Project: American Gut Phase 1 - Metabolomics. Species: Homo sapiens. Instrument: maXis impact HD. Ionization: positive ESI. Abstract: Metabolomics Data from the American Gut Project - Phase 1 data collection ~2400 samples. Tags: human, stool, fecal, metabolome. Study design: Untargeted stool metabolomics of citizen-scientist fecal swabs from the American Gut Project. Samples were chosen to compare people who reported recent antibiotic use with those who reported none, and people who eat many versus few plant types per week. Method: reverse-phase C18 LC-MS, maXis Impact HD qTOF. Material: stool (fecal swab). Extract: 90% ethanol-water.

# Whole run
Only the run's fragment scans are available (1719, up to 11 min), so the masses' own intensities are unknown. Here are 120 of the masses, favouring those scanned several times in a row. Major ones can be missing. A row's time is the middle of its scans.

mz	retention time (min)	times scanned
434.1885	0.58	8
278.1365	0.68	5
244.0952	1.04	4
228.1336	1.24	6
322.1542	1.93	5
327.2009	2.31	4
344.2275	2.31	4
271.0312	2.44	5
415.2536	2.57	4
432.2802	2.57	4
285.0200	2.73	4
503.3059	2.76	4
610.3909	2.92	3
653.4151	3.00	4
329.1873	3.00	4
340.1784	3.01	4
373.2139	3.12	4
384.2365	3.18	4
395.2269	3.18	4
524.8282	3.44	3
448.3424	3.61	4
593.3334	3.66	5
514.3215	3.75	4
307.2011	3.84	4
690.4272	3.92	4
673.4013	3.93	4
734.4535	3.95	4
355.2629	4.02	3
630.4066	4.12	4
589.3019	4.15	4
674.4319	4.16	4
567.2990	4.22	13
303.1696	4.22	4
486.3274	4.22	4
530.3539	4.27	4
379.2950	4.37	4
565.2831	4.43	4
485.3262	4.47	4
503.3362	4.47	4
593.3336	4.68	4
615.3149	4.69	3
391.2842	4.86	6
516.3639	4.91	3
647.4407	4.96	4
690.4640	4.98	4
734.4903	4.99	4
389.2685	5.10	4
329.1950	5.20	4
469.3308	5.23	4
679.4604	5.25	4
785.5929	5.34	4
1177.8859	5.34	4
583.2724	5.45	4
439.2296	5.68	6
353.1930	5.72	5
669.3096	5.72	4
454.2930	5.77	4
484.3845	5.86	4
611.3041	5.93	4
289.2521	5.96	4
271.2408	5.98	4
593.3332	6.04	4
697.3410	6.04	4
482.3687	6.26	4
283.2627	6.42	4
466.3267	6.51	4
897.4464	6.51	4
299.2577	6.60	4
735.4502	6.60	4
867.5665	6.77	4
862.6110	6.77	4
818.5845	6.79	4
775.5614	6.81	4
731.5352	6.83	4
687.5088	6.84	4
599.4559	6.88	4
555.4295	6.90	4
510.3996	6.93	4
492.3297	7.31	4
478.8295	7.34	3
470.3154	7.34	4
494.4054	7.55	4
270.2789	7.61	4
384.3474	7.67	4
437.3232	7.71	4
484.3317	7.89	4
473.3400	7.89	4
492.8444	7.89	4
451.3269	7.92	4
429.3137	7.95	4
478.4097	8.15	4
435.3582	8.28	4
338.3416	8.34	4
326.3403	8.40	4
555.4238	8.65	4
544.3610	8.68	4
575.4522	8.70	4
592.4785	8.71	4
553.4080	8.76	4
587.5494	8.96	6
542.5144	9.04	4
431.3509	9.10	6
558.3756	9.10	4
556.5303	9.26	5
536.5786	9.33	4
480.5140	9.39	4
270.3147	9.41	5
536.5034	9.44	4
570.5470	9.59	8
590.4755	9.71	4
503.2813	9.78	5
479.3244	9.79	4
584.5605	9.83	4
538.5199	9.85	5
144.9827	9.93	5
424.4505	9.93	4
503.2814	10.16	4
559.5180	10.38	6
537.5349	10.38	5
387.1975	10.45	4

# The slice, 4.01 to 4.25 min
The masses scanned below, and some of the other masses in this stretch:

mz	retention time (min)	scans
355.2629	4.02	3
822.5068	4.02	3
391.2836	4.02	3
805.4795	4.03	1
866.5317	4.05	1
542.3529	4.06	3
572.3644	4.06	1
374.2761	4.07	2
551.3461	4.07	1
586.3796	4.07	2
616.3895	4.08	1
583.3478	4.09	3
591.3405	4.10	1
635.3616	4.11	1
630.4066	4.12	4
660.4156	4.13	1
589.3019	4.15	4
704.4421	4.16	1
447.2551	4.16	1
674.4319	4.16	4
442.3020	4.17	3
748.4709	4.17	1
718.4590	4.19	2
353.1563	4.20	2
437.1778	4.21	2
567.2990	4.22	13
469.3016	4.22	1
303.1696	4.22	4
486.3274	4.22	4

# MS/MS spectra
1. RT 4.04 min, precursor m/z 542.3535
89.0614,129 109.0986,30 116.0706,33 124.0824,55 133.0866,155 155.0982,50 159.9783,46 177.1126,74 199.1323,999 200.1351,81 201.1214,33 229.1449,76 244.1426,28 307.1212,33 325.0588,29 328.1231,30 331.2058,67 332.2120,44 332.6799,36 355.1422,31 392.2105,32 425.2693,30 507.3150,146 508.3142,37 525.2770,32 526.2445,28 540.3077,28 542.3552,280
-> Ion formula probably C25H52NO11+. This scan alone may not settle the call.
Annotated peaks: 133.0866 C6H13O3+ | 177.1126 C8H17O4+ | 199.1323 C11H19O3+ | 507.3150 C25H47O10+ (H2O + NH3 lost) | 542.3552 C25H52NO11+ precursor

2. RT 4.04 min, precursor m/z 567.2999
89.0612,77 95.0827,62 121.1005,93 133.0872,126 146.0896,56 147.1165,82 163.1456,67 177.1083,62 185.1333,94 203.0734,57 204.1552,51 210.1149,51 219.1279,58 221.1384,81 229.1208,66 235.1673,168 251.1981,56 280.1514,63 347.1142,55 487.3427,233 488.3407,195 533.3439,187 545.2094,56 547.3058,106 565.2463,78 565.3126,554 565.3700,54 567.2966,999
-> Ion formula probably C28H48NaO8S+. This scan alone may not settle the call.

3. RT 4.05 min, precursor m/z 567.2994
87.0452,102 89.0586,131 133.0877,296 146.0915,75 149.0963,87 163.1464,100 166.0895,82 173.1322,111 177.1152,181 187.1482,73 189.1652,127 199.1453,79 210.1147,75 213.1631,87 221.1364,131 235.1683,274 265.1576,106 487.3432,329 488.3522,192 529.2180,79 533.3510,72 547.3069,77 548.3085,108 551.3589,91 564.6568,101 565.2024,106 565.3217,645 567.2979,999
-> Ion formula probably C28H48NaO8S+. This scan alone may not settle the call.

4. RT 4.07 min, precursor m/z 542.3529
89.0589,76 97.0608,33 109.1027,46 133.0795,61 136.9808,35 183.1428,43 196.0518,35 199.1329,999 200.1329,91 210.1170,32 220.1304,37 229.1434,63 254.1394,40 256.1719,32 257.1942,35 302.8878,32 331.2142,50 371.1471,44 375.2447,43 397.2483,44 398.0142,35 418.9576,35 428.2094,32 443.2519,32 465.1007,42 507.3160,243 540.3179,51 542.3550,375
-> Ion formula probably C25H52NO11+. This scan alone may not settle the call.
Annotated peaks: 89.0589 C4H9O2+ | 199.1329 C11H19O3+ | 229.1434 C12H21O4+ | 254.1394 C13H20NO4+ | 507.3160 C25H47O10+ (H2O + NH3 lost) | 542.3550 C25H52NO11+ precursor

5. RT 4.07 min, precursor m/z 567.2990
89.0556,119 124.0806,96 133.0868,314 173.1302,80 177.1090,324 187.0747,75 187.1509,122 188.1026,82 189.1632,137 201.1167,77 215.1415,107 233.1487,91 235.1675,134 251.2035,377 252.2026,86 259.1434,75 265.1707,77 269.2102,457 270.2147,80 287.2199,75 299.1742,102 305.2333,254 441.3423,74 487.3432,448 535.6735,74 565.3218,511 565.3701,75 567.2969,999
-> Ion formula probably C28H48NaO8S+. This scan alone may not settle the call.

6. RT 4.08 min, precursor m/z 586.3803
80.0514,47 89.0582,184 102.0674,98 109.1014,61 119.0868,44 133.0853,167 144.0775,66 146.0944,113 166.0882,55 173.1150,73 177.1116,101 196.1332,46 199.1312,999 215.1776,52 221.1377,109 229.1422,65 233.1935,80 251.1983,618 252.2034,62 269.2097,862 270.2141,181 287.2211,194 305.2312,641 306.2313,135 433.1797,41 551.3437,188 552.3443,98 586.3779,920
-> Likely formula C27H52O12 ([M+NH4]+, ion C27H56NO12+). This scan alone may not settle the call.
Annotated peaks: 109.1014 C8H13+ | 133.0853 C6H13O3+ | 177.1116 C8H17O4+ | 196.1332 C11H18NO2+ | 221.1377 C10H21O5+ | 229.1422 C12H21O4+ | 269.2097 C16H29O3+ | 287.2211 C16H31O4+ | 305.2312 C16H33O5+ | 551.3437 C27H51O11+ (H2O + NH3 lost) | 586.3779 C27H56NO12+ precursor

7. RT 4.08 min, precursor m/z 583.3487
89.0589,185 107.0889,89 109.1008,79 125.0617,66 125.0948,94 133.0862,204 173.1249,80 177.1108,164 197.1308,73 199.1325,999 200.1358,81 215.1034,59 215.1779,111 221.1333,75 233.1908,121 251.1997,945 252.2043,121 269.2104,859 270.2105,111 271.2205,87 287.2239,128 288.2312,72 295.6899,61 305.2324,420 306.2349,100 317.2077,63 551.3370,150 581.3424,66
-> Fragments with one fitting formula: 133.0862 C6H13O3+, 109.1008 C8H13+, 89.0589 C4H9O2+. Possible markers: 133.0862 (polyethylene glycol unit), 89.0589 (polyethylene glycol unit). No confident formula. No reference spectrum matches.

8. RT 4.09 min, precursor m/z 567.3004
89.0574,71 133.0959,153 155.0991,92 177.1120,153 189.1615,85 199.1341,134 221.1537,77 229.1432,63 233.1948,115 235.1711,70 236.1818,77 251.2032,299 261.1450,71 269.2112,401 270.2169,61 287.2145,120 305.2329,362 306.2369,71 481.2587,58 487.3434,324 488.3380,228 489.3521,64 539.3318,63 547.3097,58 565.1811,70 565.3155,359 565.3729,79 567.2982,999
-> Precursor loses SO3 to 487.3434. Fragments with one fitting formula: 133.0959 C5H13N2O2+. No confident formula. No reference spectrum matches.

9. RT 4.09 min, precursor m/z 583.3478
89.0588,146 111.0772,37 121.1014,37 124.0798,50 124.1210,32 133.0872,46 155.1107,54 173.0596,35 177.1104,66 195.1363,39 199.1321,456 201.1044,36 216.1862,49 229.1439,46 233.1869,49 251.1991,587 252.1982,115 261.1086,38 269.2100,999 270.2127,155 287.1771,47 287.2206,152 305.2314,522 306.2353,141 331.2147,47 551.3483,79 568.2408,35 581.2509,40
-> Ion formula probably C31H51O10+.
Annotated peaks: 89.0588 C4H9O2+ | 199.1321 C11H19O3+ | 229.1439 C12H21O4+ | 251.1991 C16H27O2+ | 269.2100 C16H29O3+ | 287.1771 C22H23+ | 287.2206 C16H31O4+ | 305.2314 C16H33O5+

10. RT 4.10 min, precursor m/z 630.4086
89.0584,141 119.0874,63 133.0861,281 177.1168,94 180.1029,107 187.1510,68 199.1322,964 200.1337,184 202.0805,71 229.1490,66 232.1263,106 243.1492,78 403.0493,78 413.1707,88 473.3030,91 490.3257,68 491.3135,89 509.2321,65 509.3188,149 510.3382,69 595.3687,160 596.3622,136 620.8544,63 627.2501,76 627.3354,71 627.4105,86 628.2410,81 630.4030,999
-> Likely formula C29H56O13 ([M+NH4]+, ion C29H60NO13+). This scan alone may not settle the call.
Annotated peaks: 133.0861 C6H13O3+ | 199.1322 C11H19O3+ | 595.3687 C29H55O12+ (H2O + NH3 lost) | 596.3622 C28H54NO12+ | 630.4030 C29H60NO13+ precursor

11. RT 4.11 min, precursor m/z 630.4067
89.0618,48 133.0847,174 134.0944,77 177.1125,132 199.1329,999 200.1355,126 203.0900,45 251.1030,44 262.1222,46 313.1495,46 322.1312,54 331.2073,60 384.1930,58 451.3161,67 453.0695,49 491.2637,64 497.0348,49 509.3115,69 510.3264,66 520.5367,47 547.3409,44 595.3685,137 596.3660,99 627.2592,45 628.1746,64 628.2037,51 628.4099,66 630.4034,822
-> Likely formula C29H56O13 ([M+NH4]+, ion C29H60NO13+). This scan alone may not settle the call.
Annotated peaks: 133.0847 C6H13O3+ | 177.1125 C8H17O4+ | 199.1329 C11H19O3+ | 203.0900 C9H15O5+ | 262.1222 C18H16NO+ | 313.1495 C12H25O9+ | 510.3264 C24H48NO10+ | 595.3685 C29H55O12+ (H2O + NH3 lost) | 596.3660 C28H54NO12+ | 630.4034 C29H60NO13+ precursor

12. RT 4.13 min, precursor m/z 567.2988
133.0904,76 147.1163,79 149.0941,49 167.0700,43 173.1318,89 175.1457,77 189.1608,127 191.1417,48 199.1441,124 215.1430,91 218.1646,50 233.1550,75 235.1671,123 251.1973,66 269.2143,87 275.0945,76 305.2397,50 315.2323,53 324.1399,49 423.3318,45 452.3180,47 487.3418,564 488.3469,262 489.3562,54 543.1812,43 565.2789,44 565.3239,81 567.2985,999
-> Ion formula probably C28H48NaO8S+. This scan alone may not settle the call.

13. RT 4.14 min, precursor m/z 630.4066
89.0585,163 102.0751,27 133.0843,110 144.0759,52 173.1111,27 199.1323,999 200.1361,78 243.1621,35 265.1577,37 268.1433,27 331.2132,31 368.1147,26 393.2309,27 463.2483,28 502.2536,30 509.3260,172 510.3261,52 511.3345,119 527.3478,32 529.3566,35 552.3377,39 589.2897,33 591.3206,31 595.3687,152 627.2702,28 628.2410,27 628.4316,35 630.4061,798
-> Likely formula C29H56O13 ([M+NH4]+, ion C29H60NO13+). This scan alone may not settle the call.
Annotated peaks: 89.0585 C4H9O2+ | 199.1323 C11H19O3+ | 510.3261 C24H48NO10+ | 595.3687 C29H55O12+ (H2O + NH3 lost) | 630.4061 C29H60NO13+ precursor

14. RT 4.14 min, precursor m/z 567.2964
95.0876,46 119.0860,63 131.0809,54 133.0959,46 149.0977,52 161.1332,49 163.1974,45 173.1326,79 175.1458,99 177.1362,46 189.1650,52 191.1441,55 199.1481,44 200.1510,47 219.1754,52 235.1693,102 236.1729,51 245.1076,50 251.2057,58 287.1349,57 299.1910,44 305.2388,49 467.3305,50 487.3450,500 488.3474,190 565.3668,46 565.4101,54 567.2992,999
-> Ion formula probably C28H48NaO8S+. This scan alone may not settle the call.

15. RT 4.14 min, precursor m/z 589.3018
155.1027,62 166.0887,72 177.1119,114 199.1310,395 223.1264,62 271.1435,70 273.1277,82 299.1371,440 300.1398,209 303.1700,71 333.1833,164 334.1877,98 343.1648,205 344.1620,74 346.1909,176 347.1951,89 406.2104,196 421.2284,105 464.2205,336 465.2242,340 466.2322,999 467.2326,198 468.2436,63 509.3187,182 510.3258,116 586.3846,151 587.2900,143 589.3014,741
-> Likely formula C33H40N4O6 ([M+H]+, ion C33H41N4O6+). Class: Tetrapyrroles and derivatives.
Annotated peaks: 271.1435 C16H19N2O2+ | 273.1277 C20H17O+ | 299.1371 C17H19N2O3+ | 303.1700 C17H23N2O3+ | 333.1833 C23H25O2+ | 343.1648 C19H23N2O4+ | 346.1909 C22H24N3O+ | 347.1951 C19H27N2O4+ | 406.2104 C24H28N3O3+ | 421.2284 C29H29N2O+ | 464.2205 C31H30NO3+ | 465.2242 C28H33O6+ | 466.2322 C26H32N3O5+ | 589.3014 C33H41N4O6+ precursor
Ranked candidates for C33H40N4O6 [M+H]+: C=CC1=C(C)C(CC2=NC(=Cc3[nH]c(CC4NC(=O)C(C)=C4CC)c(C)c3CCC(=O)O)C(CCC(=O)O)=C2C)NC1=O (0.38) | none of these (0.62)

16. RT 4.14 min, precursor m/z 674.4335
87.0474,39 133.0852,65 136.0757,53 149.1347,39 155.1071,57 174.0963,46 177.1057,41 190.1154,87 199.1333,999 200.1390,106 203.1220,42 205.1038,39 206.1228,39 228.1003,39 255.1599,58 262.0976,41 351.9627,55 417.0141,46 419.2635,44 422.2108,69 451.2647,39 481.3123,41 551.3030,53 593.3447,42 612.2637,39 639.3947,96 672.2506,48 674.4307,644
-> Likely formula C31H60O14 ([M+NH4]+, ion C31H64NO14+). This scan alone may not settle the call.
Annotated peaks: 133.0852 C6H13O3+ | 155.1071 C9H15O2+ | 199.1333 C11H19O3+ | 255.1599 C14H23O4+ | 639.3947 C31H59O13+ (H2O + NH3 lost) | 674.4307 C31H64NO14+ precursor

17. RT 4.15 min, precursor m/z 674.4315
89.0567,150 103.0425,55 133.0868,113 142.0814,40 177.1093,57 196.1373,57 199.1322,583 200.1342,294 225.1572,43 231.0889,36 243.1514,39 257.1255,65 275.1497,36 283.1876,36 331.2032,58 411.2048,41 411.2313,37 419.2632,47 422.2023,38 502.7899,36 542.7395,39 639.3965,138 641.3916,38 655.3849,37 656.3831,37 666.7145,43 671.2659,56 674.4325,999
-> Likely formula C31H60O14 ([M+NH4]+, ion C31H64NO14+). This scan alone may not settle the call.
Annotated peaks: 199.1322 C11H19O3+ | 257.1255 C12H19NO5+• | 275.1497 C13H23O6+ | 331.2032 C24H27O+ | 639.3965 C31H59O13+ (H2O + NH3 lost) | 674.4325 C31H64NO14+ precursor

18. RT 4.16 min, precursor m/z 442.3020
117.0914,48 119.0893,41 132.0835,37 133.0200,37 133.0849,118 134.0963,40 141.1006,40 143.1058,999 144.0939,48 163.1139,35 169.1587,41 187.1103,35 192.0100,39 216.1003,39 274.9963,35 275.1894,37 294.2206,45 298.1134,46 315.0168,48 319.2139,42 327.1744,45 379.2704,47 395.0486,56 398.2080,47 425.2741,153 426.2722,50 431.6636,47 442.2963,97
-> [M+NH4]+ of C20H40O9; best candidate, uncertain: CCCCCC(=O)OCCOCCOCCOCCOCCOCCOCCO. This scan alone may not settle the call.
Annotated peaks: 117.0914 C6H13O2+ | 133.0849 C6H13O3+ | 143.1058 C8H15O2+ | 169.1587 C11H21O+ | 379.2704 C19H39O7+ (CH5NO2 lost) | 425.2741 C20H41O9+ (NH3 lost) | 442.2963 C20H44NO9+ precursor
Ranked candidates for C20H40O9 [M+NH4]+: CCCCCC(=O)OCCOCCOCCOCCOCCOCCOCCO (0.60) | none of these (0.40)

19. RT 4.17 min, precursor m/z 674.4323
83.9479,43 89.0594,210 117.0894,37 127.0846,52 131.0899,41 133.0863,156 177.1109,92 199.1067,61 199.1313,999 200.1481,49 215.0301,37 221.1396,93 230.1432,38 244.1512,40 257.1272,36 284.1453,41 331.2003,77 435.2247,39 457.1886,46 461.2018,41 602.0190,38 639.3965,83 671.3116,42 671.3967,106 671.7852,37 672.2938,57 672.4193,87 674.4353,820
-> Likely formula C31H60O14 ([M+NH4]+, ion C31H64NO14+). This scan alone may not settle the call.
Annotated peaks: 89.0594 C4H9O2+ | 133.0863 C6H13O3+ | 177.1109 C8H17O4+ | 199.1313 C11H19O3+ | 639.3965 C31H59O13+ (H2O + NH3 lost) | 674.4353 C31H64NO14+ precursor

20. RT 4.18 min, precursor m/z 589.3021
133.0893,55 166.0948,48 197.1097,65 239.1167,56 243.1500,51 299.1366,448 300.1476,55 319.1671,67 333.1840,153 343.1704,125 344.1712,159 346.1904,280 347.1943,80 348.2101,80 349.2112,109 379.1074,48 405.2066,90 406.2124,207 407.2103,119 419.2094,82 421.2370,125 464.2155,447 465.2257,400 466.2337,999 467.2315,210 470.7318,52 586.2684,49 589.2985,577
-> Likely formula C33H40N4O6 ([M+H]+, ion C33H41N4O6+). Class: Tetrapyrroles and derivatives.
Annotated peaks: 239.1167 C15H15N2O+ | 243.1500 C15H19N2O+ | 300.1476 C20H18N3+ | 333.1840 C23H25O2+ | 343.1704 C24H23O2+ | 344.1712 C19H24N2O4+• | 346.1904 C22H24N3O+ | 348.2101 C15H30N3O6+ | 349.2112 C19H29N2O4+ | 405.2066 C26H29O4+ | 406.2124 C24H28N3O3+ | 407.2103 C28H27N2O+ | 464.2155 C26H30N3O5+ | 465.2257 C28H33O6+ | 466.2337 C26H32N3O5+ | 467.2315 C30H31N2O3+ | 589.2985 C33H41N4O6+ precursor
Ranked candidates for C33H40N4O6 [M+H]+: CC=C1C(=CC2=NC(=Cc3[nH]c(CC4NC(=O)C(CC)=C4C)c(C)c3CCC(=O)O)C(CCC(=O)O)=C2C)NC(=O)C1C (in silico) (0.12) | none of these (0.88)

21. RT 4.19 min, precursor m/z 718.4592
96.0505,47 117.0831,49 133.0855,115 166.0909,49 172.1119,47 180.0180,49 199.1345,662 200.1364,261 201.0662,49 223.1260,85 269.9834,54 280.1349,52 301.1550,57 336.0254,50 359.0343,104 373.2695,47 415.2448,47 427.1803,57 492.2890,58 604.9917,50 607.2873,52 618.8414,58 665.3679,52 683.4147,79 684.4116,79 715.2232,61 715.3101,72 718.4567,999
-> Ion formula probably C33H68NO15+. This scan alone may not settle the call.
Annotated peaks: 133.0855 C6H13O3+ | 172.1119 C12H14N+ | 199.1345 C14H17N+• | 684.4116 C32H62NO14+ | 718.4567 C33H68NO15+ precursor

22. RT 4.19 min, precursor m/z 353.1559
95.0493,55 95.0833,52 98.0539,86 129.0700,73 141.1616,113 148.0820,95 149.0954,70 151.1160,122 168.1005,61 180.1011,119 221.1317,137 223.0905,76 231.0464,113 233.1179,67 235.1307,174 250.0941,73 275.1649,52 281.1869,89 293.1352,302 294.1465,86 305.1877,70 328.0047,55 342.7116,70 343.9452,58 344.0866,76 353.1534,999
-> Precursor loses C2H4O2 to 293.1352. Fragments with one fitting formula: 129.0700 C10H9+, 95.0493 C6H7O+. No confident formula. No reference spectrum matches.

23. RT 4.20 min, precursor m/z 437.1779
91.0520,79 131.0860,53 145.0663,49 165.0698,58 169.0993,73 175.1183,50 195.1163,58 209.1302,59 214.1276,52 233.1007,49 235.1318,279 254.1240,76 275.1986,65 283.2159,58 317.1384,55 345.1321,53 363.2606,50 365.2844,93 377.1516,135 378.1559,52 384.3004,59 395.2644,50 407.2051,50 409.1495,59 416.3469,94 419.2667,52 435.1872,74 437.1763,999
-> Ion formula probably C20H30NaO9+.

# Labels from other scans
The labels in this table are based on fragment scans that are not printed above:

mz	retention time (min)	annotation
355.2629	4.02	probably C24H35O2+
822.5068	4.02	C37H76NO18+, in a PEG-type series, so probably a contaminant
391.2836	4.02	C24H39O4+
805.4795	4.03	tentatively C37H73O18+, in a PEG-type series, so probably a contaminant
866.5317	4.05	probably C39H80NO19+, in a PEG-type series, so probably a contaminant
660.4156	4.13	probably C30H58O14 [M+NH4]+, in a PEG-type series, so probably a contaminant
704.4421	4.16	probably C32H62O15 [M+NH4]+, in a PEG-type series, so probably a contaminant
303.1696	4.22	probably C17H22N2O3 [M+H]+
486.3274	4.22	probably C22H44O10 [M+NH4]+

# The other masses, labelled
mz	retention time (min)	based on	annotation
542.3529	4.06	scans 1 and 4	tentatively C25H52NO11+, in a PEG-type series, so probably a contaminant
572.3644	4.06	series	probably an ethoxylated polymer, in a series with steps of C2H4O
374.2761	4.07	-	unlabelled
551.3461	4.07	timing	probably [M+H-H2O]+ of the molecule that gives 586.3796 (C27H52O12), in a PEG-type series, so probably a contaminant
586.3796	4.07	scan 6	probably C27H52O12 [M+NH4]+, in a PEG-type series, so probably a contaminant
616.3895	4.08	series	probably an ethoxylated polymer, in a series with steps of C2H4O
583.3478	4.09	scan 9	tentatively C31H51O10+
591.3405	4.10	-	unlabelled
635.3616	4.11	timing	probably [M+Na]+ of the molecule that gives 630.4066 (C29H56O13), in a PEG-type series, so probably a contaminant
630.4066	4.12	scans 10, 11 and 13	probably C29H56O13 [M+NH4]+, in a PEG-type series, so probably a contaminant
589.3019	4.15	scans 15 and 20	probably C33H40N4O6 [M+H]+
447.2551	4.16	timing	probably [M+Na]+ of the molecule that gives 442.3020 (tentatively CCCCCC(=O)OCCOCCOCCOCCOCCOCCOCCO), usually a lab contaminant
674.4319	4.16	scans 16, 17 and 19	probably C31H60O14 [M+NH4]+, in a PEG-type series, so probably a contaminant
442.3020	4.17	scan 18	tentatively CCCCCC(=O)OCCOCCOCCOCCOCCOCCOCCO, C20H40O9 [M+NH4]+, usually a lab contaminant
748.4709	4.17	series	probably an ethoxylated polymer, in a series with steps of C2H4O
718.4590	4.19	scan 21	tentatively C33H68NO15+, in a PEG-type series, so probably a contaminant
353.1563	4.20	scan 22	unlabelled
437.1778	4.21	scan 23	tentatively C20H30NaO9+
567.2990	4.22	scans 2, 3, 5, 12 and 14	tentatively C28H48NaO8S+
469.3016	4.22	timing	probably [M+H]+ of the molecule that gives 486.3274 (C22H44O10)

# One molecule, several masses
- At 4.07 min, 2 masses probably come from one molecule, C27H52O12, in a PEG-type series, so probably a contaminant: 586.3796 [M+NH4]+ and 551.3461 [M+H-H2O]+.
- At 4.12 min, 2 masses probably come from one molecule, C29H56O13, in a PEG-type series, so probably a contaminant: 630.4066 [M+NH4]+ and 635.3616 [M+Na]+.
- At 4.17 min, 2 masses probably come from one molecule, tentatively CCCCCC(=O)OCCOCCOCCOCCOCCOCCOCCO (C20H40O9), usually a lab contaminant: 442.3020 [M+NH4]+ and 447.2551 [M+Na]+.
- At 4.22 min, 2 masses probably come from one molecule, C22H44O10: 486.3274 [M+NH4]+ and 469.3016 [M+H]+.